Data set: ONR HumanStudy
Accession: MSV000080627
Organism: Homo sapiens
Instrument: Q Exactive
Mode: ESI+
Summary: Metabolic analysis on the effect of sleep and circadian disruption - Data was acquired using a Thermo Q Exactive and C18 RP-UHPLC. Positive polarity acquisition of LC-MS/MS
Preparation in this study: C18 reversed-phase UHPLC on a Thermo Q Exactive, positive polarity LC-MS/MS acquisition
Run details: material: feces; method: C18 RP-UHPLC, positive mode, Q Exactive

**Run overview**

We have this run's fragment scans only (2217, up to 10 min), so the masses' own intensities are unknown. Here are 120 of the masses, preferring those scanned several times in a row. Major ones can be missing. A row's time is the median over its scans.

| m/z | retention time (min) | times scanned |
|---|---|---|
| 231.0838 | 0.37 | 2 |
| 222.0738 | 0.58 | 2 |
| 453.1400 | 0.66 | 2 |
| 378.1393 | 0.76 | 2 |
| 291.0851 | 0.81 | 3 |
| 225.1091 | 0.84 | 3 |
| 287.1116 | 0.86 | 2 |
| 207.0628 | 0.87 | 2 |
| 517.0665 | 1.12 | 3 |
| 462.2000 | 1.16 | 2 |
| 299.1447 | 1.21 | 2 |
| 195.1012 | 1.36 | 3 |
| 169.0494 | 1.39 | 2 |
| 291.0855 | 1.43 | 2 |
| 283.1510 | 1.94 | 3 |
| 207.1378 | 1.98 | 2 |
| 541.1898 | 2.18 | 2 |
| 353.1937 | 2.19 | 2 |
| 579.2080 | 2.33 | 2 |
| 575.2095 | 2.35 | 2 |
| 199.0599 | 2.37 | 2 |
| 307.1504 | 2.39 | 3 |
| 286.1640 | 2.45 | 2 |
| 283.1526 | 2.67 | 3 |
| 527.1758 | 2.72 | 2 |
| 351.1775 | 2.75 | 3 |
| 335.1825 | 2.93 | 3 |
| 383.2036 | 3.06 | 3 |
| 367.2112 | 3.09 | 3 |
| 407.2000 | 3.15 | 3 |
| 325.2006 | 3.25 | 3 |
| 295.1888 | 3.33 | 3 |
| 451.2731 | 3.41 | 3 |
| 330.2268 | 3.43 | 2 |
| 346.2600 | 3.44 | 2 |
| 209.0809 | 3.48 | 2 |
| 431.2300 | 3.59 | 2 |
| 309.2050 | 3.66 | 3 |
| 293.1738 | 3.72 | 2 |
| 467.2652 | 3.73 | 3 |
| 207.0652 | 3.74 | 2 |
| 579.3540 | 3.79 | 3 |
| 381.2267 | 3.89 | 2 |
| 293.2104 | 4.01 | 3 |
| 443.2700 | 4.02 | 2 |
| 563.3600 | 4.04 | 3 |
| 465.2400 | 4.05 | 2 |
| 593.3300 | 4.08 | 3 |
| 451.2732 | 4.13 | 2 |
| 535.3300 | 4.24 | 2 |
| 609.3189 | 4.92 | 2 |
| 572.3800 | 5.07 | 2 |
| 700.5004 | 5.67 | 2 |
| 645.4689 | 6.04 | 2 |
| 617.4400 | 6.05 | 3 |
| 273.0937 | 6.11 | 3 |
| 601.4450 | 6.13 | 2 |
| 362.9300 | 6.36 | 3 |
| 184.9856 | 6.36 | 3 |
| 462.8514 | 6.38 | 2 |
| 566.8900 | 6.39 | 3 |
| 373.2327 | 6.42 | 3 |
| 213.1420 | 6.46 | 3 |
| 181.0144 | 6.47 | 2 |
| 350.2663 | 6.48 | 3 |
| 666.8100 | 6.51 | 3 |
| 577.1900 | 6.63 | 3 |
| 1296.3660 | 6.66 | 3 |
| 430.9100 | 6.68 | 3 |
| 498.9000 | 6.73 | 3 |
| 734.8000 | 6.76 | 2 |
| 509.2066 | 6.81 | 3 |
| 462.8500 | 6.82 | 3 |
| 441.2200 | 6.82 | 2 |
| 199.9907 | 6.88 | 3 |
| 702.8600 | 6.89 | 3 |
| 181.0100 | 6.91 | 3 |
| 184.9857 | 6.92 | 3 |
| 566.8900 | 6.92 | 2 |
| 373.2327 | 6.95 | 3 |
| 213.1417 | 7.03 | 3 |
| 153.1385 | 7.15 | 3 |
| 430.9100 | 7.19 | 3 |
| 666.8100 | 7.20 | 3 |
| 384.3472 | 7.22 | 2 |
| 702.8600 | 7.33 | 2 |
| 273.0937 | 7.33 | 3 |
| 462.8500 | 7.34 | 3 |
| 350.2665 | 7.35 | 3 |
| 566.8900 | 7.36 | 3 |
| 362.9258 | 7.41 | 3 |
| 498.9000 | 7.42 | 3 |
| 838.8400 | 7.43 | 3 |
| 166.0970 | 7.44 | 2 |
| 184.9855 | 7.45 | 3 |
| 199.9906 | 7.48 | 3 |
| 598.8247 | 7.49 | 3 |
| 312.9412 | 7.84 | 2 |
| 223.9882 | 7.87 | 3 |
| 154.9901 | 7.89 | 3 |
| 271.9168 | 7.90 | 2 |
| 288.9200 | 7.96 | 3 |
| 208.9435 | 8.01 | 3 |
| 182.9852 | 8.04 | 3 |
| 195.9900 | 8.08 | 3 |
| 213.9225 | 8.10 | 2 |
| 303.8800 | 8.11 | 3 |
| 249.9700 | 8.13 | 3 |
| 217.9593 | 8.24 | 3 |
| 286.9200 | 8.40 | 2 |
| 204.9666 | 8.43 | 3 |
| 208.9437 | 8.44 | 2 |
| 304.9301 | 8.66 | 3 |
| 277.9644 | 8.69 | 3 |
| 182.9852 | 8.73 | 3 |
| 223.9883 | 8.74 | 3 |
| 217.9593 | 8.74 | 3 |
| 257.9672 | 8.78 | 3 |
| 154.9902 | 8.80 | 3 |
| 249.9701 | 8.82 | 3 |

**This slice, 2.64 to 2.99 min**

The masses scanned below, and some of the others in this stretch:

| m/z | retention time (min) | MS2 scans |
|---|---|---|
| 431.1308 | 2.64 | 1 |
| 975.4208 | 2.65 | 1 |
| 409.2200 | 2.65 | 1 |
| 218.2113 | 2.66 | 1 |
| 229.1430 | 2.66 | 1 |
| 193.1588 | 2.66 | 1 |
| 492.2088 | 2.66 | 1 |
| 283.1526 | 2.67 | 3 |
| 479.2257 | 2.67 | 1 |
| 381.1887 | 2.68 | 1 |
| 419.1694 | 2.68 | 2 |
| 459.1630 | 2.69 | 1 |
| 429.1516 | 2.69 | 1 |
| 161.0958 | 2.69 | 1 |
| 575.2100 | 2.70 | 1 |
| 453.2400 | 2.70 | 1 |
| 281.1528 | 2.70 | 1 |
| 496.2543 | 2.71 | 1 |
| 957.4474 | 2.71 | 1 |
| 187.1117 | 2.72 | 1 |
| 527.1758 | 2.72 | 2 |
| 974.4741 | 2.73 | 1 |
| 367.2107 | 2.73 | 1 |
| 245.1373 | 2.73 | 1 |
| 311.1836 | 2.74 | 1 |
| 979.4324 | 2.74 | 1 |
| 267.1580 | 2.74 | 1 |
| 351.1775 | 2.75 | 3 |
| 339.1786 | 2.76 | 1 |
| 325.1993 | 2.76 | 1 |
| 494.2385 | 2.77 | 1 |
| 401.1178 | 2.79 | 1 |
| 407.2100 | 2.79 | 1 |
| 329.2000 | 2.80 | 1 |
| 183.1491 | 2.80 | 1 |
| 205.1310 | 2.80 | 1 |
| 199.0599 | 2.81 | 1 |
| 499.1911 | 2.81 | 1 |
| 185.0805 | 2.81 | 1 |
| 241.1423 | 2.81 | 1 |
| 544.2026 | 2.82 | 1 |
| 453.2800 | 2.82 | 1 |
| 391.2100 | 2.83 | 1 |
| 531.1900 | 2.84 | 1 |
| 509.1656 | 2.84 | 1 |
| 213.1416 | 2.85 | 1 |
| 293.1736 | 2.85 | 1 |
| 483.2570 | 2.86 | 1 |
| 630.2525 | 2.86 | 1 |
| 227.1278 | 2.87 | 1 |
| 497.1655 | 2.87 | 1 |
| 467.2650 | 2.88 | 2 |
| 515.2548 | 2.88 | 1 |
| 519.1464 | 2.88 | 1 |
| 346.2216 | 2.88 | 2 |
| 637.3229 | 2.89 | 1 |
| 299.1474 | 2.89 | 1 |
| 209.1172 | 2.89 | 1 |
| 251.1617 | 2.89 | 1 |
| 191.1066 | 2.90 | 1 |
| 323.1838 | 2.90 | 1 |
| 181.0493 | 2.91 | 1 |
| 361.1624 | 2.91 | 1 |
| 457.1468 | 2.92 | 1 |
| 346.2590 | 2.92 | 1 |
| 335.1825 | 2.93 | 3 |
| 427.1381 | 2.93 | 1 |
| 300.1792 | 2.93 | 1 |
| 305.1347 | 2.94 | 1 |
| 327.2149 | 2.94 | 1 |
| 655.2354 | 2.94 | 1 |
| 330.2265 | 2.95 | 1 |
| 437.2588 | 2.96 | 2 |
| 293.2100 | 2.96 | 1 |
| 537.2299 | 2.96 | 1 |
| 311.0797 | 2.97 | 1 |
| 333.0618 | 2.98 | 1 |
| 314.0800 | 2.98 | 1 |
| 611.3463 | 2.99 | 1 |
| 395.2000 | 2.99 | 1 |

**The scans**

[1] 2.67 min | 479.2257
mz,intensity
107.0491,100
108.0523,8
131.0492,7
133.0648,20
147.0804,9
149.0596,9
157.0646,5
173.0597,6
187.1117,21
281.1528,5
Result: Tentatively OCC1OC(OC(CCc2ccc(O)cc2)CC(O)CCc2ccc(O)cc2)C(O)C(O)C1O or a related isomer (C25H34O9, [M+H]+).
Fragment ions: 107.0491 = C7H7O+; 131.0492 = C9H7O+; 133.0648 = C9H9O+; 147.0804 = C10H11O+; 149.0596 = C9H9O2+; 157.0646 = C11H9O+; 173.0597 = C11H9O2+; 187.1117 = C13H15O+; 281.1528 = C19H21O2+ (C6H14O7 lost)

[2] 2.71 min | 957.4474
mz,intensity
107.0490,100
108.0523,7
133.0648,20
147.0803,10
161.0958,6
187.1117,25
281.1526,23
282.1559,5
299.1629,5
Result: Elutes with scan 1, and the two masses fit one molecule, C25H34O9, as [M+H]+ there and [2M+H]+ here. The ion is then C50H69O18+.
Fragment ions: 107.0490 = C7H7O+; 133.0648 = C9H9O+; 147.0803 = C10H11O+; 161.0958 = C11H13O+; 187.1117 = C13H15O+; 281.1526 = C19H21O2+; 299.1629 = C19H23O3+

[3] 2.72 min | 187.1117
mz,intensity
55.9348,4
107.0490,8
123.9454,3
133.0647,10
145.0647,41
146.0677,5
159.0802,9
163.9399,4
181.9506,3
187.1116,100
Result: Ion formula C13H15O+; adduct and structure open.
Fragment ions: 107.0490 = C7H7O+ (C6H8 lost); 133.0647 = C9H9O+ (C4H6 lost); 145.0647 = C10H9O+ (C3H6 lost); 159.0802 = C11H11O+ (C2H4 lost); 187.1116 = precursor

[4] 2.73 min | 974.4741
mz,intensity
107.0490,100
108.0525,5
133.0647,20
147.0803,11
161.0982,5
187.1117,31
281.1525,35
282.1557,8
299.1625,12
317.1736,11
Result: Elutes with scan 1, and together they fit one molecule, C25H34O9, as [M+H]+ there and [2M+NH4]+ here. Tentatively OCC1OC(OC(CCc2ccc(O)cc2)CC(O)CCc2ccc(O)cc2)C(O)C(O)C1O or a related isomer (C25H34O9, [2M+NH4]+). Another ion of the same compound would help confirm this.
Fragment ions: 107.0490 = C7H7O+; 133.0647 = C9H9O+; 147.0803 = C10H11O+; 187.1117 = C13H15O+; 281.1525 = C19H21O2+; 299.1625 = C19H23O3+; 317.1736 = C19H25O4+

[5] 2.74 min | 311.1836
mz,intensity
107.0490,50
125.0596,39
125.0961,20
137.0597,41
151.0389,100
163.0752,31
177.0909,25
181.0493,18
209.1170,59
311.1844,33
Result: Ion formula probably C17H27O5+. Another ion of the same compound would help confirm this.
Fragment ions: 107.0490 = C7H7O+; 125.0596 = C7H9O2+ (C10H18O3 lost); 137.0597 = C8H9O2+ (C9H18O3 lost); 151.0389 = C8H7O3+ (C9H20O2 lost); 163.0752 = C10H11O2+ (C7H16O3 lost); 177.0909 = C11H13O2+ (C6H14O3 lost); 181.0493 = C9H9O4+ (C8H18O lost); 209.1170 = C12H17O3+ (C5H10O2 lost); 311.1844 = precursor

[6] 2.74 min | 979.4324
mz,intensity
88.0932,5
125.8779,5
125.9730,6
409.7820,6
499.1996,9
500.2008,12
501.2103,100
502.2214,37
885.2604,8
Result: Appears at about the same time as scan 1, and together they fit one molecule, C25H34O9, as [M+H]+ there and [2M+Na]+ here. That would make the ion C50H68NaO18+.

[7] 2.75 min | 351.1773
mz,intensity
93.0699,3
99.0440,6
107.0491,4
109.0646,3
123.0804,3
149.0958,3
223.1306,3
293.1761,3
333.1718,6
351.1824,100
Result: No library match. Tentative formulas, best first: C19H27O6+, score 0.13. Low-mass fragments fit 93.0699 C7H9+.

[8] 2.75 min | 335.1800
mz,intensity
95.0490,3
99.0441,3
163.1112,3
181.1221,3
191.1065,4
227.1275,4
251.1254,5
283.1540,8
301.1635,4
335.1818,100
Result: C17H28NaO5+; most likely C17H28O5 as [M+Na]+. No structure assigned. This scan alone may not settle the call.
Fragment ions: 95.0490 = C6H7O+; 99.0441 = C5H7O2+; 163.1112 = C11H15O+ (C6H13NaO4 lost); 181.1221 = C11H17O2+ (C6H11NaO3 lost); 191.1065 = C12H15O2+; 227.1275 = C12H19O4+ (C5H9NaO lost); 335.1818 = precursor

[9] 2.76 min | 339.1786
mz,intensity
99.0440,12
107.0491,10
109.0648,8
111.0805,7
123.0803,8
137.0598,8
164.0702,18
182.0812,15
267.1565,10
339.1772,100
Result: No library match. No formula scored well.

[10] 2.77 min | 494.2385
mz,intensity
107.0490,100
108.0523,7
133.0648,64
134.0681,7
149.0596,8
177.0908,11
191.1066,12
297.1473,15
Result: [M+NH4]+, C25H32O9, O=C(CCc1ccc(O)cc1)CC(CCc1ccc(O)cc1)OC1OC(CO)C(O)C(O)C1O, 1,7-bis(4-hydroxyphenyl)-5-[(2R,3R,4S,5S,6R)-3,4,5-trihydroxy-6-(hydroxymethyl)oxan-2-yl]oxyheptan-3-one [level 2] Stereochemistry is not determined.
Fragment ions: 107.0490 = C7H7O+; 133.0648 = C9H9O+; 149.0596 = C9H9O2+; 177.0908 = C11H13O2+; 191.1066 = C12H15O2+; 297.1473 = C19H21O3+ (C6H15NO6 lost)

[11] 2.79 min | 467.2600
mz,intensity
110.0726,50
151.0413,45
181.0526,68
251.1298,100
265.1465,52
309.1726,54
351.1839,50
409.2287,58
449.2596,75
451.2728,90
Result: Ion formula probably C23H40NaO8+. This spectrum alone may not be enough to confirm it.

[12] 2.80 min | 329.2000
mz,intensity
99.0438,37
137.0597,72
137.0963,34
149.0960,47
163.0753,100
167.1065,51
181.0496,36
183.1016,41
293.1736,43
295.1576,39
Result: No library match. No formula scored well.

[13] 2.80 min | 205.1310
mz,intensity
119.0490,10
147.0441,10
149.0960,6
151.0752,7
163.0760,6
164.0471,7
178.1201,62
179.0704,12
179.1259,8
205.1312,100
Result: Ion formula probably C10H18N2NaO+. This scan alone may not settle the call.
Fragment ions: 149.0960 = C10H13O+; 178.1201 = C9H17NNaO+ (HCN lost); 205.1312 = precursor

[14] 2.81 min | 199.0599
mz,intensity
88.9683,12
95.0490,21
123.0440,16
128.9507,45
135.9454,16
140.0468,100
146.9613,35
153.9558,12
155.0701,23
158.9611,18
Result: C9H11O5+; most likely C9H10O5 as [M+H]+. No structure assigned. Likely class: Benzene and substituted derivatives.
Fragment ions: 95.0490 = C6H7O+ (C3H4O4 lost); 123.0440 = C7H7O2+ (C2H4O3 lost); 155.0701 = C8H11O3+ (CO2 lost)

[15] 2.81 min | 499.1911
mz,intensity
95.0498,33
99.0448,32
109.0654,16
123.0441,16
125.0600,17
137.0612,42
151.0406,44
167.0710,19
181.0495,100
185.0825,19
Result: Comes out with scan 10, and together they fit one molecule, C25H32O9, as [M+NH4]+ there and [M+Na]+ here. The ion is then C25H32NaO9+.
Fragment ions: 95.0498 = C6H7O+; 99.0448 = C5H7O2+; 109.0654 = C7H9O+; 123.0441 = C7H7O2+; 125.0600 = C7H9O2+; 167.0710 = C9H11O3+; 181.0495 = C9H9O4+

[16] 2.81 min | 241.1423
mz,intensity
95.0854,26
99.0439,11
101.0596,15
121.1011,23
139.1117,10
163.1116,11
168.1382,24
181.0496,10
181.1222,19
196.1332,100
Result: Ion formula probably C13H21O4+. Some main peaks are unassigned, so the spectrum may be mixed.

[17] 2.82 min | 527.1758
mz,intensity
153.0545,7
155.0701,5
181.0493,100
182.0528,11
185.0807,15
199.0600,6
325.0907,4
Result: Tentatively COc1cc(C(=O)OCC2OC(Oc3cc(OC)c(OC)c(OC)c3)C(O)C(O)C2O)cc(OC)c1O or a related isomer (C24H30O13, [M+H]+). Likely class: Tannins.
Fragment ions: 153.0545 = C8H9O3+; 155.0701 = C8H11O3+; 181.0493 = C9H9O4+; 185.0807 = C9H13O4+; 199.0600 = C9H11O5+; 325.0907 = C15H17O8+
Ranked candidates for C24H30O13 [M+H]+: COc1cc(C(=O)OCC2OC(Oc3cc(OC)c(OC)c(OC)c3)C(O)C(O)C2O)cc(OC)c1O (12%); COc1cc(OC)c(OC2OC(COC(=O)c3cc(OC)c(O)c(OC)c3)C(O)C(O)C2O)c(OC)c1 (in silico) (4%); not listed (84%)

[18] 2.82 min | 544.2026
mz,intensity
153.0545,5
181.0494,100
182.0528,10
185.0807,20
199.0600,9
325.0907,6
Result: Tentatively COc1cc(C(=O)OCC2OC(Oc3cc(OC)c(OC)c(OC)c3)C(O)C(O)C2O)cc(OC)c1O or a related isomer (C24H30O13, [M+NH4]+). Likely class: Tannins.
Fragment ions: 153.0545 = C8H9O3+; 181.0494 = C9H9O4+; 185.0807 = C9H13O4+; 199.0600 = C9H11O5+; 325.0907 = C15H17O8+
Ranked candidates for C24H30O13 [M+NH4]+: COc1cc(C(=O)OCC2OC(Oc3cc(OC)c(OC)c(OC)c3)C(O)C(O)C2O)cc(OC)c1O (38%); not listed (62%)

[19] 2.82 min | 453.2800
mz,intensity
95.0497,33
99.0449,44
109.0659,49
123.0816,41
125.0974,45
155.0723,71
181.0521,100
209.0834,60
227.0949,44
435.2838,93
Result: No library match. No formula scored well. Low-mass fragments fit 109.0659 C7H9O+, 99.0449 C5H7O2+.

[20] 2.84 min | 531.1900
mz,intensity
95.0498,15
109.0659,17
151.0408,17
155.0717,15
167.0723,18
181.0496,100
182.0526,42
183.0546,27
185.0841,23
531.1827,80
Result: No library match. No formula scored well. Low-mass fragments fit 109.0659 C7H9O+.

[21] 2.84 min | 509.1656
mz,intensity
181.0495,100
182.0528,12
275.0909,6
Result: Ion formula C24H29O12+; adduct and structure open.
Fragment ions: 181.0495 = C9H9O4+; 275.0909 = C15H15O5+

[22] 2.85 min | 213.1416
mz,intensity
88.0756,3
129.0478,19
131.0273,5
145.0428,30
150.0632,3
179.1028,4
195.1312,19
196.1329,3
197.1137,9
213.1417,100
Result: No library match. No formula scored well. Precursor loses H2O to 195.1312.

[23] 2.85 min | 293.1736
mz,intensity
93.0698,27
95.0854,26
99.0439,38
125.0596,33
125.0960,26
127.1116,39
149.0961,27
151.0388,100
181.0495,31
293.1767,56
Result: C17H25O4+; most likely C17H24O4 as [M+H]+. No structure assigned.
Fragment ions: 93.0698 = C7H9+; 95.0854 = C7H11+ (C10H14O4 lost); 99.0439 = C5H7O2+ (C12H18O2 lost); 125.0596 = C7H9O2+ (C10H16O2 lost); 127.1116 = C8H15O+ (C9H10O3 lost); 149.0961 = C10H13O+ (C7H12O3 lost); 151.0388 = C8H7O3+ (C9H18O lost); 181.0495 = C9H9O4+ (C8H16 lost); 293.1767 = precursor

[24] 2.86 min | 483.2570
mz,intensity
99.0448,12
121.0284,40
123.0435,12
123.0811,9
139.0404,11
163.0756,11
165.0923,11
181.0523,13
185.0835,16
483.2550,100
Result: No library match. No formula scored well.

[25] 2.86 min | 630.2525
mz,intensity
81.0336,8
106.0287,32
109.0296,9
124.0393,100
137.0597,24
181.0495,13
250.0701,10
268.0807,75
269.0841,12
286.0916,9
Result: Ion formula C32H40NO12+; adduct and structure open.
Fragment ions: 81.0336 = C5H5O+; 106.0287 = C6H4NO+; 109.0296 = C6H5O2+; 124.0393 = C6H6NO2+; 137.0597 = C8H9O2+; 181.0495 = C9H9O4+; 250.0701 = C12H12NO5+; 268.0807 = C12H14NO6+; 286.0916 = C12H16NO7+

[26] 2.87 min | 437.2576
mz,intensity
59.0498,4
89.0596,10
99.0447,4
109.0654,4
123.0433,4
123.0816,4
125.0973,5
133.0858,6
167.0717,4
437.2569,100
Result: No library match. Tentative formulas, best first: C18H37N4O8+, score 0.13. Low-mass fragments fit 89.0596 C4H9O2+, 59.0498 C3H7O+. Often a marker: 89.0596 (polyethylene glycol unit); isomers are possible.

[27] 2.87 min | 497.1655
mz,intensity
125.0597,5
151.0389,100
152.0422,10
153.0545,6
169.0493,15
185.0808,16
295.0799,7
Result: Tentatively COc1cc(C(=O)OCC2OC(Oc3cc(OC)c(OC)c(OC)c3)C(O)C(O)C2O)ccc1O or a related isomer (C23H28O12, [M+H]+). Likely class: Tannins.
Fragment ions: 125.0597 = C7H9O2+; 151.0389 = C8H7O3+; 153.0545 = C8H9O3+; 169.0493 = C8H9O4+; 185.0808 = C9H13O4+; 295.0799 = C14H15O7+
Ranked candidates for C23H28O12 [M+H]+: COc1cc(C(=O)OCC2OC(Oc3cc(OC)c(OC)c(OC)c3)C(O)C(O)C2O)ccc1O (42%); not listed (58%)

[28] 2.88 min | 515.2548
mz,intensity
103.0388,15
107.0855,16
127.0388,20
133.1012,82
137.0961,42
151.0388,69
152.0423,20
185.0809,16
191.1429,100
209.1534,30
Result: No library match. No formula scored well. Low-mass fragments fit 133.1012 C10H13+, 107.0855 C8H11+, 103.0388 C4H7O3+.

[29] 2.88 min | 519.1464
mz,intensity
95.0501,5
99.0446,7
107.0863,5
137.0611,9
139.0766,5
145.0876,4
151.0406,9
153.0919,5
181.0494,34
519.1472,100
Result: Elutes with scan 27, and together they fit one molecule, C23H28O12, as [M+H]+ there and [M+Na]+ here. From this scan alone: Tentatively COc1cc(C(=O)OCC2OC(OCCc3ccc(O)c(O)c3)C(O)C(O)C2O)cc(OC)c1O or a related isomer (C23H28O12, [M+Na]+). This scan alone may not settle the call.
Fragment ions: 95.0501 = C6H7O+; 99.0446 = C5H7O2+; 107.0863 = C8H11+; 137.0611 = C8H9O2+; 139.0766 = C8H11O2+; 153.0919 = C9H13O2+; 181.0494 = C9H9O4+; 519.1472 = precursor

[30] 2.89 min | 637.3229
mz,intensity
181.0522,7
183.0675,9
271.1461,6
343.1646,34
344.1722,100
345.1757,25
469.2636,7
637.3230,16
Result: Ion formula probably C34H45N4O8+. Another ion of the same compound would help confirm this.
Fragment ions: 343.1646 = C19H23N2O4+; 344.1722 = C16H26NO7+; 637.3230 = precursor

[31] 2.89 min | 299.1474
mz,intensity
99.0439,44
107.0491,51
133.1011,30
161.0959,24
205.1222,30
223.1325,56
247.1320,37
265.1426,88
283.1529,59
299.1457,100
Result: Ion formula probably C13H24NaO6+. This spectrum alone may not be enough to confirm it.
Fragment ions: 99.0439 = C5H7O2+; 107.0491 = C7H7O+; 133.1011 = C10H13+; 161.0959 = C11H13O+; 205.1222 = C13H17O2+; 223.1325 = C13H19O3+; 299.1457 = precursor

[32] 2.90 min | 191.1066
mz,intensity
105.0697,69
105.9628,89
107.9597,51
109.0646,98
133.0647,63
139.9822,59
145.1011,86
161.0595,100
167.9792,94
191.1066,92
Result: Ion formula probably C12H15O2+.
Fragment ions: 105.0697 = C8H9+ (C4H6O2 lost); 109.0646 = C7H9O+ (C5H6O lost); 133.0647 = C9H9O+ (C3H6O lost); 145.1011 = C11H13+ (CH2O2 lost); 161.0595 = C10H9O2+ (C2H6 lost); 191.1066 = precursor

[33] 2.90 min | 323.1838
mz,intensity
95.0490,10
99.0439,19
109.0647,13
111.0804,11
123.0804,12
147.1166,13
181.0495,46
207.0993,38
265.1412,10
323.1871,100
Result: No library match. No formula scored well. Low-mass fragments fit 147.1166 C11H15+.

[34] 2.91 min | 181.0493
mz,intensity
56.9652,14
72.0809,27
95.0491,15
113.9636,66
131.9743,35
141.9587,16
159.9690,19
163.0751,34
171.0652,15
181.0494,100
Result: Ion formula C9H9O4+; adduct and structure open. Some main peaks are unassigned, so the spectrum may be mixed.

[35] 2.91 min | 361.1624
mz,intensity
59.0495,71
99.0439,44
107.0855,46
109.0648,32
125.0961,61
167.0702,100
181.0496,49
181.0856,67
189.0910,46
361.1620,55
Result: Ion formula probably C18H26NaO6+. Another ion of the same compound would help confirm this.
Fragment ions: 59.0495 = C3H7O+; 99.0439 = C5H7O2+; 107.0855 = C8H11+; 109.0648 = C7H9O+; 167.0702 = C9H11O3+ (C9H15NaO3 lost); 181.0496 = C9H9O4+ (C9H17NaO2 lost); 181.0856 = C10H13O3+ (C8H13NaO3 lost); 189.0910 = C12H13O2+ (C6H13NaO4 lost); 361.1620 = precursor

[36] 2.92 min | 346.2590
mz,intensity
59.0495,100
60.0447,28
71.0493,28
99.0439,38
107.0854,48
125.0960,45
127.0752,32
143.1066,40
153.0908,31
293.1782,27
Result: Ion formula probably C18H36NO5+.
Fragment ions: 59.0495 = C3H7O+; 71.0493 = C4H7O+; 99.0439 = C5H7O2+; 107.0854 = C8H11+; 127.0752 = C7H11O2+; 143.1066 = C8H15O2+; 153.0908 = C9H13O2+

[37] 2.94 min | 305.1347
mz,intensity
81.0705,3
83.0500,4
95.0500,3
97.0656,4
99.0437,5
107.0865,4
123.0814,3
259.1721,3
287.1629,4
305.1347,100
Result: C15H22NaO5+; most likely C15H22O5 as [M+Na]+. No structure assigned.
Fragment ions: 81.0705 = C6H9+; 83.0500 = C5H7O+; 95.0500 = C6H7O+; 97.0656 = C6H9O+; 99.0437 = C5H7O2+; 107.0865 = C8H11+ (C7H11NaO5 lost); 305.1347 = precursor

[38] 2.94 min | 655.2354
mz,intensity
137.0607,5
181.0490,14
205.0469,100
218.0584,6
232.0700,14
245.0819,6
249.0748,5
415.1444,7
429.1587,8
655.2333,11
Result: C32H40NaO13+; most likely C32H40O13 as [M+Na]+. No structure assigned.
Fragment ions: 137.0607 = C8H9O2+; 181.0490 = C9H9O4+; 205.0469 = C9H10NaO4+; 245.0819 = C14H13O4+; 655.2333 = precursor
Ranked candidates for C32H40O13 [M+Na]+: COc1cc(C(O)C(CO)Oc2c(OC)cc(C(O)C(CO)Oc3c(OC)cc(C=CCO)cc3OC)cc2OC)ccc1O (in silico) (8%); COc1cc(C(O)C(CO)Oc2c(OC)cc(C=CCO)cc2OC)ccc1OC(CO)C(O)c1cc(OC)c(O)c(OC)c1 (in silico) (3%); not listed (89%)

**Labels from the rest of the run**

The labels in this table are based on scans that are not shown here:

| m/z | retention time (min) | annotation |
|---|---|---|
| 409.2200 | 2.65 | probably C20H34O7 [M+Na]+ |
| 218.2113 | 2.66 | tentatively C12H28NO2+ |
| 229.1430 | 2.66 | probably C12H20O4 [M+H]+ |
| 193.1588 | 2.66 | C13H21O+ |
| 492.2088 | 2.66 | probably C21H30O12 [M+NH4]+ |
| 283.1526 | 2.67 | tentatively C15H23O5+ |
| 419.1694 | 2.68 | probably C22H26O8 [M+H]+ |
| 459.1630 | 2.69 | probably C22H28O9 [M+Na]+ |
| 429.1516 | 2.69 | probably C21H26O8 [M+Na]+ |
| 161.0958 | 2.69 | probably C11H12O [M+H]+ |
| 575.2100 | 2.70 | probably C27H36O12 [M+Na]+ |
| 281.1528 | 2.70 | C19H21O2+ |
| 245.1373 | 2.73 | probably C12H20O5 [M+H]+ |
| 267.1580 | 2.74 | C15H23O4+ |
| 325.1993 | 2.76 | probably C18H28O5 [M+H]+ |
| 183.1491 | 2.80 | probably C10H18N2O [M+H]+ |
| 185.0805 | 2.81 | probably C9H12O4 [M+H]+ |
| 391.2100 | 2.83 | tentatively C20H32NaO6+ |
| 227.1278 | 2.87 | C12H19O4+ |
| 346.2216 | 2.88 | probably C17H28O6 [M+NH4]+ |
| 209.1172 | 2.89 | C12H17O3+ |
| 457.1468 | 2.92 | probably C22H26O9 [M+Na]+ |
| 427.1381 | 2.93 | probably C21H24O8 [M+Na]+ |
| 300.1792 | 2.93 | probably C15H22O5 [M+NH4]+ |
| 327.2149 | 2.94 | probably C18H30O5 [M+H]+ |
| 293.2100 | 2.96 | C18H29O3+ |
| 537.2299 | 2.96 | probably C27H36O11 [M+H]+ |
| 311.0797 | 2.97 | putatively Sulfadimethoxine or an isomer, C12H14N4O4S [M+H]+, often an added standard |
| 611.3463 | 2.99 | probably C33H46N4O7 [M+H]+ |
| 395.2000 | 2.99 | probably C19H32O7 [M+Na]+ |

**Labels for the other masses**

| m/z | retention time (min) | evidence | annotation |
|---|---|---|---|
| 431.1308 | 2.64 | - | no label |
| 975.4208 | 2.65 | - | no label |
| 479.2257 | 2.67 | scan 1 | tentatively OCC1OC(OC(CCc2ccc(O)cc2)CC(O)CCc2ccc(O)cc2)C(O)C(O)C1O or an isomer, C25H34O9 [M+H]+ |
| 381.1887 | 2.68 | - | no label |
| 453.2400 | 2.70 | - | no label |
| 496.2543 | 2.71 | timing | probably [M+NH4]+ of the molecule that gives 479.2257 (C25H34O9) |
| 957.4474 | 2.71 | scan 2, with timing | probably [2M+H]+ of the molecule that gives 479.2257 (C25H34O9) |
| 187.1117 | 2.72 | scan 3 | C13H15O+ |
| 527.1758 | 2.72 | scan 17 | tentatively COc1cc(C(=O)OCC2OC(Oc3cc(OC)c(OC)c(OC)c3)C(O)C(O)C2O)cc(OC)c1O or an isomer, C24H30O13 [M+H]+ |
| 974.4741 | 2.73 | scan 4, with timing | probably [2M+NH4]+ of the molecule that gives 479.2257 (C25H34O9) |
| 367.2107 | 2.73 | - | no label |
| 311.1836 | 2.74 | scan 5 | tentatively C17H27O5+ |
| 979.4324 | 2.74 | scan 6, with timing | probably [2M+Na]+ of the molecule that gives 479.2257 (C25H34O9) |
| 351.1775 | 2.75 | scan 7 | no label |
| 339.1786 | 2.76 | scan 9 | no label |
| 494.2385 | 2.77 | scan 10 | putatively 1,7-bis(4-hydroxyphenyl)-5-[(2R,3R,4S,5S,6R)-3,4,5-trihydroxy-6-(hydroxymethyl)oxan-2-yl]oxyheptan-3-one or an isomer, C25H32O9 [M+NH4]+ |
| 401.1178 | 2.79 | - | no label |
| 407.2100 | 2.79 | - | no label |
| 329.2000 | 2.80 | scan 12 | no label |
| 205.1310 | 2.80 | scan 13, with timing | probably [M+Na]+ of the molecule that gives 183.1491 (C10H18N2O) |
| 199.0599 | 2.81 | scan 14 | probably C9H10O5 [M+H]+ |
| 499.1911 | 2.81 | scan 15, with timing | probably [M+Na]+ of the molecule that gives 494.2385 (C25H32O9) |
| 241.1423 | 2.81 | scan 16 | tentatively C13H21O4+ (the spectrum may be mixed) |
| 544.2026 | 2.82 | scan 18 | tentatively COc1cc(C(=O)OCC2OC(Oc3cc(OC)c(OC)c(OC)c3)C(O)C(O)C2O)cc(OC)c1O or an isomer, C24H30O13 [M+NH4]+ |
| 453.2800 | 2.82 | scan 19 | no label |
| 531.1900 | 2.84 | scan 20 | no label |
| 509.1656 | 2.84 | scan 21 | C24H29O12+ |
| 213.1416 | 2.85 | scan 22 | no label |
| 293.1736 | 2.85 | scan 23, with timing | probably [M+H-2H2O]+ of the molecule that gives 346.2216 (C17H28O6) |
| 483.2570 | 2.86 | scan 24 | no label |
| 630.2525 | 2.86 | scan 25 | C32H40NO12+ |
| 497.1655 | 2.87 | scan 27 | tentatively COc1cc(C(=O)OCC2OC(Oc3cc(OC)c(OC)c(OC)c3)C(O)C(O)C2O)ccc1O or an isomer, C23H28O12 [M+H]+ |
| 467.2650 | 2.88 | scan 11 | tentatively C23H40NaO8+ |
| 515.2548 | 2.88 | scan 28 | no label |
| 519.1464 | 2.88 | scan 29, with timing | tentatively COc1cc(C(=O)OCC2OC(OCCc3ccc(O)c(O)c3)C(O)C(O)C2O)cc(OC)c1O or an isomer, C23H28O12 [M+Na]+, though it may just be [M+Na]+ of the molecule that gives 497.1655 (C23H28O12) |
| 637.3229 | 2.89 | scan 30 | tentatively C34H45N4O8+ |
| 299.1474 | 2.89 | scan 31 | tentatively C13H24NaO6+ |
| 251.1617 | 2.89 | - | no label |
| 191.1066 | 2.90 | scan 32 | tentatively C12H15O2+ |
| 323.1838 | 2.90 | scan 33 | no label |
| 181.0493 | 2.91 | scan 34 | probably C9H9O4+ (the spectrum may be mixed) |
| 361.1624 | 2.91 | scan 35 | tentatively C18H26NaO6+ |
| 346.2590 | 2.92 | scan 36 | tentatively C18H36NO5+ |
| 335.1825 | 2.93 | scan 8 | probably C17H28O5 [M+Na]+ |
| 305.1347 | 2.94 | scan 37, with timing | probably [M+Na]+ of the molecule that gives 300.1792 (C15H22O5) |
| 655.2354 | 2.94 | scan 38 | probably C32H40O13 [M+Na]+ |
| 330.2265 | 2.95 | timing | probably [M+NH4]+ of the molecule that gives 335.1825 (C17H28O5) |
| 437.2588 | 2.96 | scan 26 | no label |
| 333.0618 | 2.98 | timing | probably [M+Na]+ of the molecule that gives 311.0797 (putatively Sulfadimethoxine or an isomer), often an added standard |
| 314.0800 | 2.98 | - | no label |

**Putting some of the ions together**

- At 2.67 min, 5 masses probably come from one molecule, tentatively OCC1OC(OC(CCc2ccc(O)cc2)CC(O)CCc2ccc(O)cc2)C(O)C(O)C1O or an isomer (C25H34O9): 479.2257 [M+H]+, 496.2543 [M+NH4]+, 957.4474 [2M+H]+, 979.4324 [2M+Na]+ and 974.4741 [2M+NH4]+.
- At 2.77 min, 2 masses probably come from one molecule, putatively 1,7-bis(4-hydroxyphenyl)-5-[(2R,3R,4S,5S,6R)-3,4,5-trihydroxy-6-(hydroxymethyl)oxan-2-yl]oxyheptan-3-one or an isomer (C25H32O9): 494.2385 [M+NH4]+ and 499.1911 [M+Na]+.
- At 2.80 min, 2 masses probably come from one molecule, C10H18N2O: 183.1491 [M+H]+ and 205.1310 [M+Na]+.
- At 2.88 min, 2 masses probably come from one molecule, C17H28O6: 346.2216 [M+NH4]+ and 293.1736 [M+H-2H2O]+.
- At 2.93 min, 2 masses probably come from one molecule, C17H28O5: 335.1825 [M+Na]+ and 330.2265 [M+NH4]+.
- At 2.93 min, 2 masses probably come from one molecule, C15H22O5: 300.1792 [M+NH4]+ and 305.1347 [M+Na]+.
- At 2.97 min, 2 masses probably come from one molecule, putatively Sulfadimethoxine or an isomer (C12H14N4O4S), often an added standard: 311.0797 [M+H]+ and 333.0618 [M+Na]+.